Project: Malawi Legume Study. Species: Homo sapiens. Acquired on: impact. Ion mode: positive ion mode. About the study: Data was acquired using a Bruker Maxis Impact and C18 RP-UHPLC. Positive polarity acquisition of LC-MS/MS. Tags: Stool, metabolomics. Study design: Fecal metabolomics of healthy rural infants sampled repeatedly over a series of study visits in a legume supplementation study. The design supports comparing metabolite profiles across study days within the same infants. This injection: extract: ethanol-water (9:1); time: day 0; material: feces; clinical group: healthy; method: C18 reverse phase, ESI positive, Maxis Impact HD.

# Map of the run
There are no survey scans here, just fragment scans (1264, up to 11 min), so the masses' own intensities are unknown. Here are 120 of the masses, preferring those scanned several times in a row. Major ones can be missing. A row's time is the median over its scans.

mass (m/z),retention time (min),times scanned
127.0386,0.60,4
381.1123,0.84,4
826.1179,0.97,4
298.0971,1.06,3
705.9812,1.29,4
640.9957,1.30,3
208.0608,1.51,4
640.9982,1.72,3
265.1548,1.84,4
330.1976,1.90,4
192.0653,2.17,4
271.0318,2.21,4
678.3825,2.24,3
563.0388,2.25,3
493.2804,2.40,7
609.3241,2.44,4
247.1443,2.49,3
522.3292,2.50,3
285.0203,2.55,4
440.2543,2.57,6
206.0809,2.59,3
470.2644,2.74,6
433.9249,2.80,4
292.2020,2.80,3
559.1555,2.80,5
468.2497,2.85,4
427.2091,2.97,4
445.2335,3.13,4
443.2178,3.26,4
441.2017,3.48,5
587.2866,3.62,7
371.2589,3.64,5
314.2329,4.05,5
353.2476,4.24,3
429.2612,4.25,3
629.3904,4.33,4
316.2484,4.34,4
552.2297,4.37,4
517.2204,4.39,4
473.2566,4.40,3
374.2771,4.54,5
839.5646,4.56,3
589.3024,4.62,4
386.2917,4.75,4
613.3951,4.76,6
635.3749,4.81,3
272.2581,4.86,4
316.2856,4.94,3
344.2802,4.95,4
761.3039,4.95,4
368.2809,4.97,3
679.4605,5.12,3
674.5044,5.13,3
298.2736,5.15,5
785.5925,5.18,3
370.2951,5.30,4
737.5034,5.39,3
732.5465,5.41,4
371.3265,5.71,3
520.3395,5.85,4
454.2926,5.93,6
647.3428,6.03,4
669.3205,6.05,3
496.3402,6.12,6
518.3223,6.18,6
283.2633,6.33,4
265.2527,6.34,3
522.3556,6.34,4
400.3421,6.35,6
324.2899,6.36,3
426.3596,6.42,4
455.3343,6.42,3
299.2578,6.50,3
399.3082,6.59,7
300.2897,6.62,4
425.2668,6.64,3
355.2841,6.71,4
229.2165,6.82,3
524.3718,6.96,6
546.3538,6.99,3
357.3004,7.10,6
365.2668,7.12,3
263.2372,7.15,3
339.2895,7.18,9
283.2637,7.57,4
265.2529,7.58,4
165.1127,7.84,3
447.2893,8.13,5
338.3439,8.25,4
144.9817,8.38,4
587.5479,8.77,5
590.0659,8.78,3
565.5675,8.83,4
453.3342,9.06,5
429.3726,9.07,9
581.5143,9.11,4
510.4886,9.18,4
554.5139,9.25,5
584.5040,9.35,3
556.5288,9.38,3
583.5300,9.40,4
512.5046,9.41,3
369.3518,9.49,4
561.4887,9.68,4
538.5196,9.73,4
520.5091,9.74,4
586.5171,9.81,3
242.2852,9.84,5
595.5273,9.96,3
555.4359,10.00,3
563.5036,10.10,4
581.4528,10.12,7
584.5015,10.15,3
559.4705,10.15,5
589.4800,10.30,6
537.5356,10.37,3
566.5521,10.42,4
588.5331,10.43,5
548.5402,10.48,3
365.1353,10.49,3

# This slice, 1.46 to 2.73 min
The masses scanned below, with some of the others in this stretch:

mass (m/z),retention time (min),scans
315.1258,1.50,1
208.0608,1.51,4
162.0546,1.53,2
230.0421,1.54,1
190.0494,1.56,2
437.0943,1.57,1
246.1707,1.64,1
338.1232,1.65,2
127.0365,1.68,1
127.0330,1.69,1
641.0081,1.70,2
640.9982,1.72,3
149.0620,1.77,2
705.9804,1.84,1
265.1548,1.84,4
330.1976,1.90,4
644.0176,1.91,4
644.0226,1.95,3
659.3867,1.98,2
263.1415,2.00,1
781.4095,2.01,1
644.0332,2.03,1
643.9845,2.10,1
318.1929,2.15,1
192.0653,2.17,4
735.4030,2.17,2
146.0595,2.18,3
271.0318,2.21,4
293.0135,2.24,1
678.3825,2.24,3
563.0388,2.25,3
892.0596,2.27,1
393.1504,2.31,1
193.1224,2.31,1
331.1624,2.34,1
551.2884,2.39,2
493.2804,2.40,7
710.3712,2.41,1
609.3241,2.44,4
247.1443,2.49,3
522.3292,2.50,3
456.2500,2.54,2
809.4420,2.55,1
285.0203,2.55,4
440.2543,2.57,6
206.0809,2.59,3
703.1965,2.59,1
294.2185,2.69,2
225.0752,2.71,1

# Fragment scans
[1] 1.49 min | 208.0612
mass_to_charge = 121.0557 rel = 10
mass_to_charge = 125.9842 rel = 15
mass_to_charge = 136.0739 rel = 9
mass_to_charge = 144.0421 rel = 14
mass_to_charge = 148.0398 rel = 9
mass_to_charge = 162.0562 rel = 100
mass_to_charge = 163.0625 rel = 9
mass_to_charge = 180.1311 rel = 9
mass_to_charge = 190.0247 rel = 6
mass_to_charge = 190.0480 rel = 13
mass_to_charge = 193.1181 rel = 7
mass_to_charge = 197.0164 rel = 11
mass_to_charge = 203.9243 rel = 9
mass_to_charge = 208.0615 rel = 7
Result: The ion is C10H10NO4+. A better scan would help confirm this.

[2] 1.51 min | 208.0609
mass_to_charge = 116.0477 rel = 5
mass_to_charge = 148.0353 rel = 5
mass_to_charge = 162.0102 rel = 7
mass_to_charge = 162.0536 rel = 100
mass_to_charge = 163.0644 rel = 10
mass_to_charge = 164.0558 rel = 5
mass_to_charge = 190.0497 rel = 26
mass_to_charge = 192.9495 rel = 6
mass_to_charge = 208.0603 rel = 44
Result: The ion is C10H10NO4+. A better scan would help confirm this.

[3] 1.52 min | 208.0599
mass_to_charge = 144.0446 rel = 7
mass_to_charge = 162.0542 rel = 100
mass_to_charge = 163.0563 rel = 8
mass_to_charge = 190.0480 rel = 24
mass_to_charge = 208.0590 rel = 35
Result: Ion C10H10NO4+, likely [M+H]+ of C10H9NO4; structure open. A better scan would help confirm this. Confidence 0.90.
Annotated peaks:
m/z 144.0446 C9H6NO+ (CH2O2 + H2O lost)
m/z 162.0542 C9H8NO2+ (CH2O2 lost)

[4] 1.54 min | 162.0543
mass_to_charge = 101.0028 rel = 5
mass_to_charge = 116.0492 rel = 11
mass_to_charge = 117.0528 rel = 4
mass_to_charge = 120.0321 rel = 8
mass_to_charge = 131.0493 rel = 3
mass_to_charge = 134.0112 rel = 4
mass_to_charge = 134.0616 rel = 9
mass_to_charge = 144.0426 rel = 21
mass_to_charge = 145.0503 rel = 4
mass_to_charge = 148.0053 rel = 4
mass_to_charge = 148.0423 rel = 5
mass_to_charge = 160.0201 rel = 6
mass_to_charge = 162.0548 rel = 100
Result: Ion formula probably C9H8NO2+. A better scan would help confirm this.

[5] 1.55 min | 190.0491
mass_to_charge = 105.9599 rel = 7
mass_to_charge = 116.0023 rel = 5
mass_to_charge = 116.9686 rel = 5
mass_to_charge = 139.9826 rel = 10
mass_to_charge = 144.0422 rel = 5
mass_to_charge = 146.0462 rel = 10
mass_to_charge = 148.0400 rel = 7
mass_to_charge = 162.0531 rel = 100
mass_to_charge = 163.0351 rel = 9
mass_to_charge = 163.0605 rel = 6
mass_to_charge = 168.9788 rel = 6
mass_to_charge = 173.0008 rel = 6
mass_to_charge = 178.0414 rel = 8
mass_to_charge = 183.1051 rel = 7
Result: Appears at about the same time as scan 3, and the two masses fit one molecule, C10H9NO4, as [M+H]+ there and [M+H-H2O]+ here. That would make the ion C10H8NO3+.

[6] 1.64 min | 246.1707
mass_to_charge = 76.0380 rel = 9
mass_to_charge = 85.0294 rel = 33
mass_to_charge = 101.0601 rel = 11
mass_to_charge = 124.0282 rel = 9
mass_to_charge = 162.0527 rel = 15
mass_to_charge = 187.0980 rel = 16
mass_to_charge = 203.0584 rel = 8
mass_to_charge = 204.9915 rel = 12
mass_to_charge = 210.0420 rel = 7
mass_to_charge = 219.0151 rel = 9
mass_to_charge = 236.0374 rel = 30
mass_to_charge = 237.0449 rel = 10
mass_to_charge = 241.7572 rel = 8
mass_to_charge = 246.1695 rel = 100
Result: Losses from the precursor: C3H9N to 187.0980. Small ions: 101.0601 C5H9O2+. Formula: undetermined. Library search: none.

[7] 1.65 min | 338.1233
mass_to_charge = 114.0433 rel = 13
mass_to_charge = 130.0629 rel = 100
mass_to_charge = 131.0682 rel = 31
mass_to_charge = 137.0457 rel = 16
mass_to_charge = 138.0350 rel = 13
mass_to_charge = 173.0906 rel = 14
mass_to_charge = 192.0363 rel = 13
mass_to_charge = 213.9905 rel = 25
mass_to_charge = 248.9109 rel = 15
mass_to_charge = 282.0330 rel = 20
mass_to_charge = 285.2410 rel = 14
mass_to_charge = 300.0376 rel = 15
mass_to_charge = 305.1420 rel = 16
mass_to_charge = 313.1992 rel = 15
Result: The ion is C16H20NO7+. A better scan would help confirm this.

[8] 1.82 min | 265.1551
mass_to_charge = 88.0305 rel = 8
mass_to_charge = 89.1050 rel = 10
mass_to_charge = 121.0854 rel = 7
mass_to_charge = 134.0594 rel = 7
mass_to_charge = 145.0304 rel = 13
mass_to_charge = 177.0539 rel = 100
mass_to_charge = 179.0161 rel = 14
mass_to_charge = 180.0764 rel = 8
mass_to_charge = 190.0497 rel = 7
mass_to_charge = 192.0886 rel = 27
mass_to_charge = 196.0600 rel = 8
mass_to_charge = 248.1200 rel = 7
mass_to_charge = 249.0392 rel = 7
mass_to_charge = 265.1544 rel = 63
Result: Tentatively Feruloylputrescine, COc1cc(C=CC(=O)NCCCCN)ccc1O or a related isomer (C14H20N2O3, [M+H]+). Confidence 0.58.
Annotated peaks:
m/z 121.0854 C5H13O3+
m/z 134.0594 C8H8NO+
m/z 177.0539 C10H9O3+ (C4H12N2 lost)
m/z 192.0886 C10H12N2O2+•
m/z 265.1544 precursor
Candidates for C14H20N2O3 [M+H]+, with the chance of each:
0.45 Feruloylputrescine, COc1cc(C=CC(=O)NCCCCN)ccc1O
0.09 COc1ccc(C=CC(=O)NCCCCN)cc1O
0.46 none of these

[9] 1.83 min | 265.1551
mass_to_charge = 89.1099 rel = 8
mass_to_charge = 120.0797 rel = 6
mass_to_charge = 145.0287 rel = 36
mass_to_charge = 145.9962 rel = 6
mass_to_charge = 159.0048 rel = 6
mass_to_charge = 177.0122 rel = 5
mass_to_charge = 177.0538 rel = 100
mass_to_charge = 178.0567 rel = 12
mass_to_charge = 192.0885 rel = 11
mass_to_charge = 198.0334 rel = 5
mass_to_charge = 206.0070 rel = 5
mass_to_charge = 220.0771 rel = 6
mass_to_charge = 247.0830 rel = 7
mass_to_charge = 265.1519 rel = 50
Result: Small ions: 120.0797 C8H10N+. Ranked ion formulas (unconfirmed): C14H21N2O3+ 0.34. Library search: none.

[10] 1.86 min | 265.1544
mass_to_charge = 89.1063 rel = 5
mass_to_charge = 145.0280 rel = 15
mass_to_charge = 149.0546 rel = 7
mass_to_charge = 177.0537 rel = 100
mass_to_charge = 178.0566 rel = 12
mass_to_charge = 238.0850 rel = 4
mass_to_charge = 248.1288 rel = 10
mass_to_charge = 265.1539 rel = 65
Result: Tentatively Feruloylputrescine, COc1cc(C=CC(=O)NCCCCN)ccc1O or a related isomer (C14H20N2O3, [M+H]+). A better scan would help confirm this. Confidence 0.60.
Annotated peaks:
m/z 89.1063 C4H13N2+
m/z 145.0280 C9H5O2+
m/z 177.0537 C10H9O3+ (C4H12N2 lost)
m/z 248.1288 C14H18NO3+ (NH3 lost)
m/z 265.1539 precursor
Candidates for C14H20N2O3 [M+H]+, with the chance of each:
0.46 Feruloylputrescine, COc1cc(C=CC(=O)NCCCCN)ccc1O
0.14 COc1ccc(C=CC(=O)NCCCCN)cc1O
0.40 none of these

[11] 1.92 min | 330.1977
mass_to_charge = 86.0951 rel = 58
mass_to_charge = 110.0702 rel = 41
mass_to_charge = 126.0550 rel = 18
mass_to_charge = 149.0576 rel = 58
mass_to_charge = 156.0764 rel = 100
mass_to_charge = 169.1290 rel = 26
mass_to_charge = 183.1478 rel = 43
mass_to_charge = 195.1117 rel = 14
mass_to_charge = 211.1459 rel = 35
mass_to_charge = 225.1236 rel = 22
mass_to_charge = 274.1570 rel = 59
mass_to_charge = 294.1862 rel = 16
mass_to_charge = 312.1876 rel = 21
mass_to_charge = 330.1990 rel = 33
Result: Losses from the precursor: H2O to 312.1876. Small ions: 126.0550 C6H8NO2+. Formula: undetermined. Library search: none.

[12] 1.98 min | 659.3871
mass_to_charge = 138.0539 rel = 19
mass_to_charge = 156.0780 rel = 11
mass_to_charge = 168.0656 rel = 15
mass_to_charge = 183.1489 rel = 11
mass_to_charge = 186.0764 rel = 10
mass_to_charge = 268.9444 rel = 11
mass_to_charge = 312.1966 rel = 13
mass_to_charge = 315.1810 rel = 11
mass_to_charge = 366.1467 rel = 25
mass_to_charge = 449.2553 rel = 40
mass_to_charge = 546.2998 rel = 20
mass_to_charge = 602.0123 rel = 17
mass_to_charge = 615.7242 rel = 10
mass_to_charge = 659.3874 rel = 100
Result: Small ions: 168.0656 C8H10NO3+. Formula: undetermined. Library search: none.

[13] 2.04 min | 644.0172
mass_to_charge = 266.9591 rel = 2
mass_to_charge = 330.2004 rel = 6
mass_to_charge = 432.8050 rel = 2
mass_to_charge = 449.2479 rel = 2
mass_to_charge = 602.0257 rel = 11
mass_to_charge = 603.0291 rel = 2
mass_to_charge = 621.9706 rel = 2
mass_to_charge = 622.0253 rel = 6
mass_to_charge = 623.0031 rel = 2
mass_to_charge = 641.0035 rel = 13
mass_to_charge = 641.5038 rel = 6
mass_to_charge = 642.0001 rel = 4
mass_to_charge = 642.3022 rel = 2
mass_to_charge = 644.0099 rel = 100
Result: Formula: undetermined. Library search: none.

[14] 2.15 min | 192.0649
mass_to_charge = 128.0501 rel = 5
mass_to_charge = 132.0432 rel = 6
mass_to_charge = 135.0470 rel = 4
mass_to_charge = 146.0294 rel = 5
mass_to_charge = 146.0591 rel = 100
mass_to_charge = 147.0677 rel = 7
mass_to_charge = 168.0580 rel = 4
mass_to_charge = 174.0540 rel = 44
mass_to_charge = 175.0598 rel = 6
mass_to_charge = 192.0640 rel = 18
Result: [M+H]+ of C10H9NO3; best candidate, uncertain: (2-oxo-2,3-dihydro-1H-indol-3-yl)acetic acid, O=C(O)CC1C(O)=Nc2ccccc21. A better scan would help confirm this. Confidence 0.57.
Annotated peaks:
m/z 128.0501 C9H6N+ (CH2O2 + H2O lost)
m/z 132.0432 C8H6NO+ (C2H4O2 lost)
m/z 146.0591 C9H8NO+ (CH2O2 lost)
m/z 174.0540 C10H8NO2+ (H2O lost)
m/z 192.0640 precursor
Candidates for C10H9NO3 [M+H]+, with the chance of each:
0.57 (2-oxo-2,3-dihydro-1H-indol-3-yl)acetic acid, O=C(O)CC1C(O)=Nc2ccccc21
0.04 5-hydroxyindole-3-acetic acid, O=C(O)Cc1c[nH]c2ccc(O)cc12
0.39 none of these

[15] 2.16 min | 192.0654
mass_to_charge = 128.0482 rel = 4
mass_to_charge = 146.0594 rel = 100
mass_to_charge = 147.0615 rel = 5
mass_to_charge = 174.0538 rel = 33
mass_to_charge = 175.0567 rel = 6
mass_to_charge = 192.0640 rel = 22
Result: [M+H]+ of C10H9NO3, probably (2-oxo-2,3-dihydro-1H-indol-3-yl)acetic acid, O=C(O)CC1C(O)=Nc2ccccc21. Confidence 0.78. Class: Indoles and derivatives.
Annotated peaks:
m/z 146.0594 C9H8NO+ (CH2O2 lost)
m/z 174.0538 C10H8NO2+ (H2O lost)
m/z 192.0640 precursor
Candidates for C10H9NO3 [M+H]+, with the chance of each:
0.78 (2-oxo-2,3-dihydro-1H-indol-3-yl)acetic acid, O=C(O)CC1C(O)=Nc2ccccc21
0.03 4-hydroxy-1,2-dihydroquinoline-2-carboxylic acid, O=C(O)C1C=C(O)c2ccccc2N1
0.19 none of these

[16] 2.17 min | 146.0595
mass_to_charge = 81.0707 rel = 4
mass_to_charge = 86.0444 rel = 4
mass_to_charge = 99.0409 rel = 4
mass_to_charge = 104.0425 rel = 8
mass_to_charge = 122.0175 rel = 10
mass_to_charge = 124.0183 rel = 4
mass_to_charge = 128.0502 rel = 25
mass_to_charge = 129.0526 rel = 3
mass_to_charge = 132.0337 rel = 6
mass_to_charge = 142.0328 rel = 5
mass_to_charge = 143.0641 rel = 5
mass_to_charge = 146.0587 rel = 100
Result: The ion is C9H8NO+. A better scan would help confirm this.

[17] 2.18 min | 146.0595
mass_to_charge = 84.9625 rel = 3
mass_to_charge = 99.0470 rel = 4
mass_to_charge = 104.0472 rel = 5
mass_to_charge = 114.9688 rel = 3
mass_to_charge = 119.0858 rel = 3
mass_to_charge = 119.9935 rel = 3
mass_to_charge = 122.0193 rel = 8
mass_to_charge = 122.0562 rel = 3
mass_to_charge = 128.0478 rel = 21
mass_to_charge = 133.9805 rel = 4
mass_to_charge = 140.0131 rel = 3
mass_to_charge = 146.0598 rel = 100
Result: The ion is C9H8NO+. A better scan would help confirm this.

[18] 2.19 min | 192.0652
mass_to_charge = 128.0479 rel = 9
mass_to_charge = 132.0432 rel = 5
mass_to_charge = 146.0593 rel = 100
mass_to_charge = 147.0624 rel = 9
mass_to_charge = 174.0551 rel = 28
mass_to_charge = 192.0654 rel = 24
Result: [M+H]+ of C10H9NO3; best candidate, uncertain: (2-oxo-2,3-dihydro-1H-indol-3-yl)acetic acid, O=C(O)CC1C(O)=Nc2ccccc21. A better scan would help confirm this. Confidence 0.57.
Annotated peaks:
m/z 132.0432 C8H6NO+ (C2H4O2 lost)
m/z 146.0593 C9H8NO+ (CH2O2 lost)
m/z 174.0551 C10H8NO2+ (H2O lost)
m/z 192.0654 precursor
Candidates for C10H9NO3 [M+H]+, with the chance of each:
0.57 (2-oxo-2,3-dihydro-1H-indol-3-yl)acetic acid, O=C(O)CC1C(O)=Nc2ccccc21
0.04 5-hydroxyindole-3-acetic acid, O=C(O)Cc1c[nH]c2ccc(O)cc12
0.39 none of these

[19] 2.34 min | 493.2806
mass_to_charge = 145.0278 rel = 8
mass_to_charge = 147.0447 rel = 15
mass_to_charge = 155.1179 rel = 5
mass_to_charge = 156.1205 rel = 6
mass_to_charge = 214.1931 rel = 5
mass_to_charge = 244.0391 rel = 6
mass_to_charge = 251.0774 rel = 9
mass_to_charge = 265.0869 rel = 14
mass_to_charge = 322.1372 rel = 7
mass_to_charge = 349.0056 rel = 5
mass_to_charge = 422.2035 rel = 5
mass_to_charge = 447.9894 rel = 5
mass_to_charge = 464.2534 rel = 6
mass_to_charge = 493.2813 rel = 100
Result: Ion C28H37N4O4+, likely [M+H]+ of C28H36N4O4; structure open. A better scan would help confirm this. Confidence 0.83.
Annotated peaks:
m/z 145.0278 C9H5O2+
m/z 147.0447 C9H7O2+
m/z 155.1179 C8H15N2O+
m/z 251.0774 C10H11N4O4+
m/z 265.0869 C17H13O3+
m/z 464.2534 C27H34N3O4+ (CH3N lost)
m/z 493.2813 precursor
Candidates for C28H36N4O4 [M+H]+, with the chance of each:
0.22 O=C1C2c3cc(ccc3OC2c2ccc(O)cc2)C2CC(O)=NCCCN1CCCCNCCCN2
0.12 O=C1CC2NCCCNCCCCN(CCCN1)C(=O)C=Cc1ccc(O)c(c1)Oc1ccc2cc1
0.12 O=C1CC2NCCCNCCCCN(CCCN1)C(=O)C1c3c(cccc32)OC1c1ccc(O)cc1
0.54 none of these

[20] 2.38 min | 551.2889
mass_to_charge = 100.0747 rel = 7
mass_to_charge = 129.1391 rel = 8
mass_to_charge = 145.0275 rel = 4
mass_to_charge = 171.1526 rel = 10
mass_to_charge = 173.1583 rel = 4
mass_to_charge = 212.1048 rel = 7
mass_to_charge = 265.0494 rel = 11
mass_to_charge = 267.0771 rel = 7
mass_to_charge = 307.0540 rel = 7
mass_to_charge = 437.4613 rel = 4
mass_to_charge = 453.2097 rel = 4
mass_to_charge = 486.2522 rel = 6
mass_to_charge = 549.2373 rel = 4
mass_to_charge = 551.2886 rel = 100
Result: Small ions: 129.1391 C7H17N2+. Formula: undetermined. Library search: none.

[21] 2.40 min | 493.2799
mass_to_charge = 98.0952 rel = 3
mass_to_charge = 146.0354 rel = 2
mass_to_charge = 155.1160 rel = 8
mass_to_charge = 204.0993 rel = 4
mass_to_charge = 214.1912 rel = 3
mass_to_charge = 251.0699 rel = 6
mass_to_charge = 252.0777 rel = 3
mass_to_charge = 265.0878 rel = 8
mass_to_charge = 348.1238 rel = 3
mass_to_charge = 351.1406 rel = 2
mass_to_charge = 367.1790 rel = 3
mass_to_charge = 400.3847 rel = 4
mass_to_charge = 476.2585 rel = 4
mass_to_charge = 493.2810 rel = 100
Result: The ion is C28H37N4O4+. A better scan would help confirm this.

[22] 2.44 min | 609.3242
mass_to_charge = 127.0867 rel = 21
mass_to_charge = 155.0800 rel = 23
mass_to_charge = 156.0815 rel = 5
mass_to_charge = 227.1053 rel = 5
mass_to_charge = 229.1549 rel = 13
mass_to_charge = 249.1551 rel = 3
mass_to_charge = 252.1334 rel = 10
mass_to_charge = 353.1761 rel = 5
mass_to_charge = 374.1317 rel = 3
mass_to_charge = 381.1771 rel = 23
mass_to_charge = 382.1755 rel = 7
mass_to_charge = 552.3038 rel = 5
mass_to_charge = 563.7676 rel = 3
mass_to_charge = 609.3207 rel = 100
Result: Small ions: 127.0867 C6H11N2O+. Formula: undetermined. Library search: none.

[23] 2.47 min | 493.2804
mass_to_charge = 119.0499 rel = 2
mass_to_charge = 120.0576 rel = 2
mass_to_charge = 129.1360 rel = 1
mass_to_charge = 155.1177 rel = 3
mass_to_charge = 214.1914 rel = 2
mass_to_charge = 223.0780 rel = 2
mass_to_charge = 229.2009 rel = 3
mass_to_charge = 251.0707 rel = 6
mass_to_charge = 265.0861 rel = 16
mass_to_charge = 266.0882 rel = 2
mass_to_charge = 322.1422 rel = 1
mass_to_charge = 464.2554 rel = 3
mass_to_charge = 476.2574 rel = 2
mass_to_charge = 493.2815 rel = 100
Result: Ion C28H37N4O4+, likely [M+H]+ of C28H36N4O4; structure open. Confidence 0.91.
Annotated peaks:
m/z 119.0499 C8H7O+
m/z 120.0576 C8H8O+•
m/z 155.1177 C8H15N2O+
m/z 214.1914 C11H24N3O+
m/z 229.2009 C11H25N4O+
m/z 251.0707 C16H11O3+
m/z 265.0861 C17H13O3+
m/z 322.1422 C20H20NO3+
m/z 464.2554 C27H34N3O4+ (CH3N lost)
m/z 493.2815 precursor
Candidates for C28H36N4O4 [M+H]+, with the chance of each:
0.27 O=C1C2c3cc(ccc3OC2c2ccc(O)cc2)C2CC(O)=NCCCN1CCCCNCCCN2
0.15 O=C1CC2NCCCNCCCCN(CCCN1)C(=O)C=Cc1ccc(O)c(c1)Oc1ccc2cc1
0.14 O=C1CC2NCCCNCCCCN(CCCN1)C(=O)C1c3c(cccc32)OC1c1ccc(O)cc1
0.44 none of these

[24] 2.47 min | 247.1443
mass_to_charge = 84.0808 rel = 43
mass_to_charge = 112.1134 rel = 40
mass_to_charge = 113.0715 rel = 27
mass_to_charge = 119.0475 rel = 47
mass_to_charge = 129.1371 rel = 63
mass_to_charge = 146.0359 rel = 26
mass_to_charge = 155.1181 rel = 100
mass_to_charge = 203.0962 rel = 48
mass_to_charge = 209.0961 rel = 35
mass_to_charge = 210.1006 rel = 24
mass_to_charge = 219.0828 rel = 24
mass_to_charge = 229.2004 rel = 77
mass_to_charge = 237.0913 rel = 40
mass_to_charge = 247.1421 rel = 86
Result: Ion formula probably C14H19N2O2+. A better scan would help confirm this. Some main peaks are unassigned, so the spectrum may be mixed.

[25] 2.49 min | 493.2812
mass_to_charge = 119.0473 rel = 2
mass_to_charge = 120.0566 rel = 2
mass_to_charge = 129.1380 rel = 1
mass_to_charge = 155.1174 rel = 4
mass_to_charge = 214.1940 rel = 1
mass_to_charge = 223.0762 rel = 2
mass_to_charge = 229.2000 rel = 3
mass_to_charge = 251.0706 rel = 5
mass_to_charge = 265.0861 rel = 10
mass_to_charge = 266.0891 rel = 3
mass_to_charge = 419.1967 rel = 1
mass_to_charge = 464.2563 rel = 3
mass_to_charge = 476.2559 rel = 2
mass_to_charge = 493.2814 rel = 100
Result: Ion C28H37N4O4+, likely [M+H]+ of C28H36N4O4; structure open. Confidence 0.92.
Annotated peaks:
m/z 119.0473 C6H5N3+•
m/z 120.0566 C8H8O+•
m/z 129.1380 C7H17N2+
m/z 155.1174 C8H15N2O+
m/z 223.0762 C15H11O2+
m/z 251.0706 C16H11O3+
m/z 265.0861 C17H13O3+
m/z 419.1967 C25H27N2O4+ (C3H10N2 lost)
m/z 476.2559 C28H34N3O4+ (NH3 lost)
m/z 493.2814 precursor
Candidates for C28H36N4O4 [M+H]+, with the chance of each:
0.27 O=C1C2c3cc(ccc3OC2c2ccc(O)cc2)C2CC(O)=NCCCN1CCCCNCCCN2
0.15 O=C1CC2NCCCNCCCCN(CCCN1)C(=O)C=Cc1ccc(O)c(c1)Oc1ccc2cc1
0.14 O=C1CC2NCCCNCCCCN(CCCN1)C(=O)C1c3c(cccc32)OC1c1ccc(O)cc1
0.44 none of these

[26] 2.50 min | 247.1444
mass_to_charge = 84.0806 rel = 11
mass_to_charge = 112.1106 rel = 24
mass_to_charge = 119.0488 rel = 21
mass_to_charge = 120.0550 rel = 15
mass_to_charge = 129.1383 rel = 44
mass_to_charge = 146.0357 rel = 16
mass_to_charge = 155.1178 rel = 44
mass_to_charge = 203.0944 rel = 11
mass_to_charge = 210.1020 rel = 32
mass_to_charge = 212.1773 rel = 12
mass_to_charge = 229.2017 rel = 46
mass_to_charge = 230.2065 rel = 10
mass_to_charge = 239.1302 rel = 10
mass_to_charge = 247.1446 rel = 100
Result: Ion formula probably C14H19N2O2+. A better scan would help confirm this.

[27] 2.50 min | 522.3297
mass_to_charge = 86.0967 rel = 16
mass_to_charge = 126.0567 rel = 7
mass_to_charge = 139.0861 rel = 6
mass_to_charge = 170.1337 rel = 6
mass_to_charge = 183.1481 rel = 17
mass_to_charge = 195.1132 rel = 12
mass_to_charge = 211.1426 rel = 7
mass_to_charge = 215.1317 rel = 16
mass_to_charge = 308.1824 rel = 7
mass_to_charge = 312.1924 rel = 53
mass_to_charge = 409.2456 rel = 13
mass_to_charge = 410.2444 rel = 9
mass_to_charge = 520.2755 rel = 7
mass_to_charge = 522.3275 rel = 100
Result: Ion C26H44N5O6+, likely [M+H]+ of C26H43N5O6; structure open. Confidence 0.89. Class: Polypeptides. A better scan would help confirm this.
Annotated peaks:
m/z 86.0967 C5H12N+
m/z 139.0861 C7H11N2O+
m/z 183.1481 C10H19N2O+
m/z 195.1132 C10H15N2O2+
m/z 308.1824 C12H26N3O6+
m/z 312.1924 C15H26N3O4+
m/z 410.2444 C24H32N3O3+
m/z 522.3275 precursor
Candidates for C26H43N5O6 [M+H]+, with the chance of each:
0.07 CCC(C)C(N)C(=O)N1CCCC1C(=O)N1CCCC1C(=O)N1CCCC1C(=O)NC(C(=O)O)C(C)C (in silico)
0.06 CC(C)CC(N)C(=O)N1CCCC1C(=O)N1CCCC1C(=O)N1CCCC1C(=O)NC(C(=O)O)C(C)C (in silico)
0.87 none of these

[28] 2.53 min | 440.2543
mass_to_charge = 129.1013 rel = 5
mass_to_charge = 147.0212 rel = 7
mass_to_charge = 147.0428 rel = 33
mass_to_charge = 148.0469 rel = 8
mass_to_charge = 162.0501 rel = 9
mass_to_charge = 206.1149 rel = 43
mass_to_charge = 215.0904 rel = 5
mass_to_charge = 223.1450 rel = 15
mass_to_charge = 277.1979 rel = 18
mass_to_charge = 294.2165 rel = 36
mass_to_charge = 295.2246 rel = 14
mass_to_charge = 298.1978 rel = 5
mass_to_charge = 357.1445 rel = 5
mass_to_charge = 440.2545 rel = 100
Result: Ion C25H34N3O4+, likely [M+H]+ of C25H33N3O4; structure open. Confidence 0.81.
Annotated peaks:
m/z 129.1013 C6H13N2O+
m/z 147.0428 C7H5N3O+•
m/z 162.0501 C4H8N3O4+
m/z 215.0904 C8H13N3O4+•
m/z 294.2165 C16H28N3O2+
m/z 295.2246 C16H29N3O2+•
Candidates for C25H33N3O4 [M+H]+, with the chance of each:
0.15 O=C(C=Cc1ccc(O)cc1)NCCCCNCCCNC(=O)CCc1ccc(O)cc1 (in silico)
0.03 O=C(C=Cc1ccc(O)cc1)NCCCNCCCCNC(=O)CCc1ccc(O)cc1 (in silico)
0.82 none of these

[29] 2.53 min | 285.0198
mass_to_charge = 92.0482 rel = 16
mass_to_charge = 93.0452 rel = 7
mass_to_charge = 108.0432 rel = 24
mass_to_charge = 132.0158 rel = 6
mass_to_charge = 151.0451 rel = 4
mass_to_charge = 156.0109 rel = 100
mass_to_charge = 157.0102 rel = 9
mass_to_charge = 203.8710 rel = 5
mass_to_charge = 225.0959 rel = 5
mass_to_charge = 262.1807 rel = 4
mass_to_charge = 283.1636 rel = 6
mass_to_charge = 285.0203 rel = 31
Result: [M+H]+ of C10H9ClN4O2S; best candidate, uncertain: Sulfachloropyridazine, Nc1ccc(S(=O)(=O)Nc2ccc(Cl)nn2)cc1. Confidence 0.54. Class: Benzene and substituted derivatives. A better scan would help confirm this.
Annotated peaks:
m/z 93.0452 C5H5N2+
m/z 108.0432 C4H4N4+•
m/z 156.0109 C6H6NO2S+
m/z 285.0203 precursor
Candidates for C10H9ClN4O2S [M+H]+, with the chance of each:
0.54 Sulfachloropyridazine, Nc1ccc(S(=O)(=O)Nc2ccc(Cl)nn2)cc1
0.33 Sulfaclozine, Nc1ccc(S(=O)(=O)Nc2cncc(Cl)n2)cc1
0.03 sulfachlorpyrazine, Nc1ccc(S(=O)(=O)Nc2cnc(Cl)cn2)cc1
0.10 none of these

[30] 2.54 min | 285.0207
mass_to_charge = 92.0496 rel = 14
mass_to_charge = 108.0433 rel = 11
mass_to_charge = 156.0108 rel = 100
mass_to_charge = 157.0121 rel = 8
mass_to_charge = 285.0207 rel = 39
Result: [M+H]+ of C10H9ClN4O2S; best candidate, uncertain: Sulfachloropyridazine, Nc1ccc(S(=O)(=O)Nc2ccc(Cl)nn2)cc1. Confidence 0.54. Class: Benzene and substituted derivatives. A better scan would help confirm this.
Annotated peaks:
m/z 92.0496 C6H6N+
m/z 156.0108 C6H6NO2S+
m/z 285.0207 precursor
Candidates for C10H9ClN4O2S [M+H]+, with the chance of each:
0.54 Sulfachloropyridazine, Nc1ccc(S(=O)(=O)Nc2ccc(Cl)nn2)cc1
0.23 Sulfaclozine, Nc1ccc(S(=O)(=O)Nc2cncc(Cl)n2)cc1
0.23 none of these

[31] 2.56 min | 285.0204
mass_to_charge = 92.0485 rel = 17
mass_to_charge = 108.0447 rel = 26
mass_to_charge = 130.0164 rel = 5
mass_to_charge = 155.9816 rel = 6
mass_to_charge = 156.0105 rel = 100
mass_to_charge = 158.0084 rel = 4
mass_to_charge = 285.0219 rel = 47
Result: [M+H]+ of C10H9ClN4O2S, probably Sulfachloropyridazine, Nc1ccc(S(=O)(=O)Nc2ccc(Cl)nn2)cc1. Confidence 0.87. Class: Benzene and substituted derivatives.
Annotated peaks:
m/z 92.0485 C6H6N+
m/z 108.0447 C6H6NO+
m/z 130.0164 C4H5ClN3+
m/z 156.0105 C6H6NO2S+
m/z 285.0219 precursor
Candidates for C10H9ClN4O2S [M+H]+, with the chance of each:
0.87 Sulfachloropyridazine, Nc1ccc(S(=O)(=O)Nc2ccc(Cl)nn2)cc1
0.04 Sulfaclozine, Nc1ccc(S(=O)(=O)Nc2cncc(Cl)n2)cc1
0.09 none of these

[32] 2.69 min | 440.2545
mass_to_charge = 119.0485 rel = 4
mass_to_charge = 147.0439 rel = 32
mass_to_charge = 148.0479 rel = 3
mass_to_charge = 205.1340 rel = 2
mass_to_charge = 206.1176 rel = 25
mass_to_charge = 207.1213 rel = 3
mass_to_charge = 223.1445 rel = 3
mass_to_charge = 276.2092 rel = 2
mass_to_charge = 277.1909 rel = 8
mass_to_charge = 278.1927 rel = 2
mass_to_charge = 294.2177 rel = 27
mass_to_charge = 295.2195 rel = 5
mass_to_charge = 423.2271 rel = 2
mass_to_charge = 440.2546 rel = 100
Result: Level 3: related to the [M+H]+ ion of Dicoumaroyl Spermidine, O=C(C=Cc1ccc(O)cc1)NCCCCNCCCNC(=O)C=Cc1ccc(O)cc1, with +H2 (+2.0157 Da). Formula C25H33N3O4, [M+H]+. Most simply two more hydrogens (a reduced form), position undetermined. The formula is firmer than the structure.
Annotated peaks:
m/z 119.0485 C8H7O+
m/z 147.0439 C9H7O2+
m/z 205.1340 C12H17N2O+
m/z 206.1176 C12H16NO2+
m/z 223.1445 C12H19N2O2+
m/z 277.1909 C16H25N2O2+
m/z 294.2177 C16H28N3O2+
m/z 423.2271 C25H31N2O4+ (NH3 lost)
m/z 440.2546 precursor

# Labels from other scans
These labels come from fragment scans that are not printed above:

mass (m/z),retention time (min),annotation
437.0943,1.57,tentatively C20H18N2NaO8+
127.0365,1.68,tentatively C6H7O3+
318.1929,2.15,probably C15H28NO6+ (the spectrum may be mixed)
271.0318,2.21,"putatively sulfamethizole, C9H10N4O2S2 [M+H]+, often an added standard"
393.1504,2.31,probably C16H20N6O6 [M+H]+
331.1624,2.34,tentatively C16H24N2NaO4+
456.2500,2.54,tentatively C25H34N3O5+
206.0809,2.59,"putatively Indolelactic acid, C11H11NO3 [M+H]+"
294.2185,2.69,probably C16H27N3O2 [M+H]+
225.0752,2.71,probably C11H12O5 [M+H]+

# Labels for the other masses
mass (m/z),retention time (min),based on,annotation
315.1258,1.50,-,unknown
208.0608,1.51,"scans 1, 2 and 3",probably C10H9NO4 [M+H]+
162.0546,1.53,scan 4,tentatively C9H8NO2+
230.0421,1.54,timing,probably [M+Na]+ of the molecule that gives 208.0608 (C10H9NO4)
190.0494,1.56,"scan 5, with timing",probably [M+H-H2O]+ of the molecule that gives 208.0608 (C10H9NO4)
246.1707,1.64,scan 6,unknown
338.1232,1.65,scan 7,probably C16H20NO7+
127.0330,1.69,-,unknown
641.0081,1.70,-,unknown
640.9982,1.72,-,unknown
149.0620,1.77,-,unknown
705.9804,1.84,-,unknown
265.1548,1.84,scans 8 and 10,"tentatively Feruloylputrescine or an isomer, C14H20N2O3 [M+H]+"
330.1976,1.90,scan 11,unknown
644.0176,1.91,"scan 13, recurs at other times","unknown (perhaps background, or a peak's tail)"
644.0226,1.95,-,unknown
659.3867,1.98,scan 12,unknown
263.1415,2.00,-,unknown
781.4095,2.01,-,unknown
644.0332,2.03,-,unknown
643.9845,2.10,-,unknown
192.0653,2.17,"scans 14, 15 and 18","likely (2-oxo-2,3-dihydro-1H-indol-3-yl)acetic acid, C10H9NO3 [M+H]+"
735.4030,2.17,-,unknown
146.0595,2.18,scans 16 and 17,probably C9H8NO+
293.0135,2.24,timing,"probably [M+Na]+ of the molecule that gives 271.0318 (putatively sulfamethizole), often an added standard"
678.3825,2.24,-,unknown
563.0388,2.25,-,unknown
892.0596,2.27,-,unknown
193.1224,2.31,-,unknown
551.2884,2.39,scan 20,unknown
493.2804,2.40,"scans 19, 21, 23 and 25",probably C28H36N4O4 [M+H]+
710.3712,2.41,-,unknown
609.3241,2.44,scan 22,unknown
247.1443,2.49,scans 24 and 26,tentatively C14H19N2O2+ (the spectrum may be mixed)
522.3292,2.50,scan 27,probably C26H43N5O6 [M+H]+
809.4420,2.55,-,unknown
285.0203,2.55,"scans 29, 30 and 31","likely Sulfachloropyridazine, C10H9ClN4O2S [M+H]+, often an added standard"
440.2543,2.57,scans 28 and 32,probably C25H33N3O4 [M+H]+
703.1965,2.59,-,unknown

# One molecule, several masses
- At 1.51 min, 3 masses probably come from one molecule, C10H9NO4: 208.0608 [M+H]+, 230.0421 [M+Na]+ and 190.0494 [M+H-H2O]+.
- At 2.21 min, 2 masses probably come from one molecule, putatively sulfamethizole (C9H10N4O2S2), often an added standard: 271.0318 [M+H]+ and 293.0135 [M+Na]+.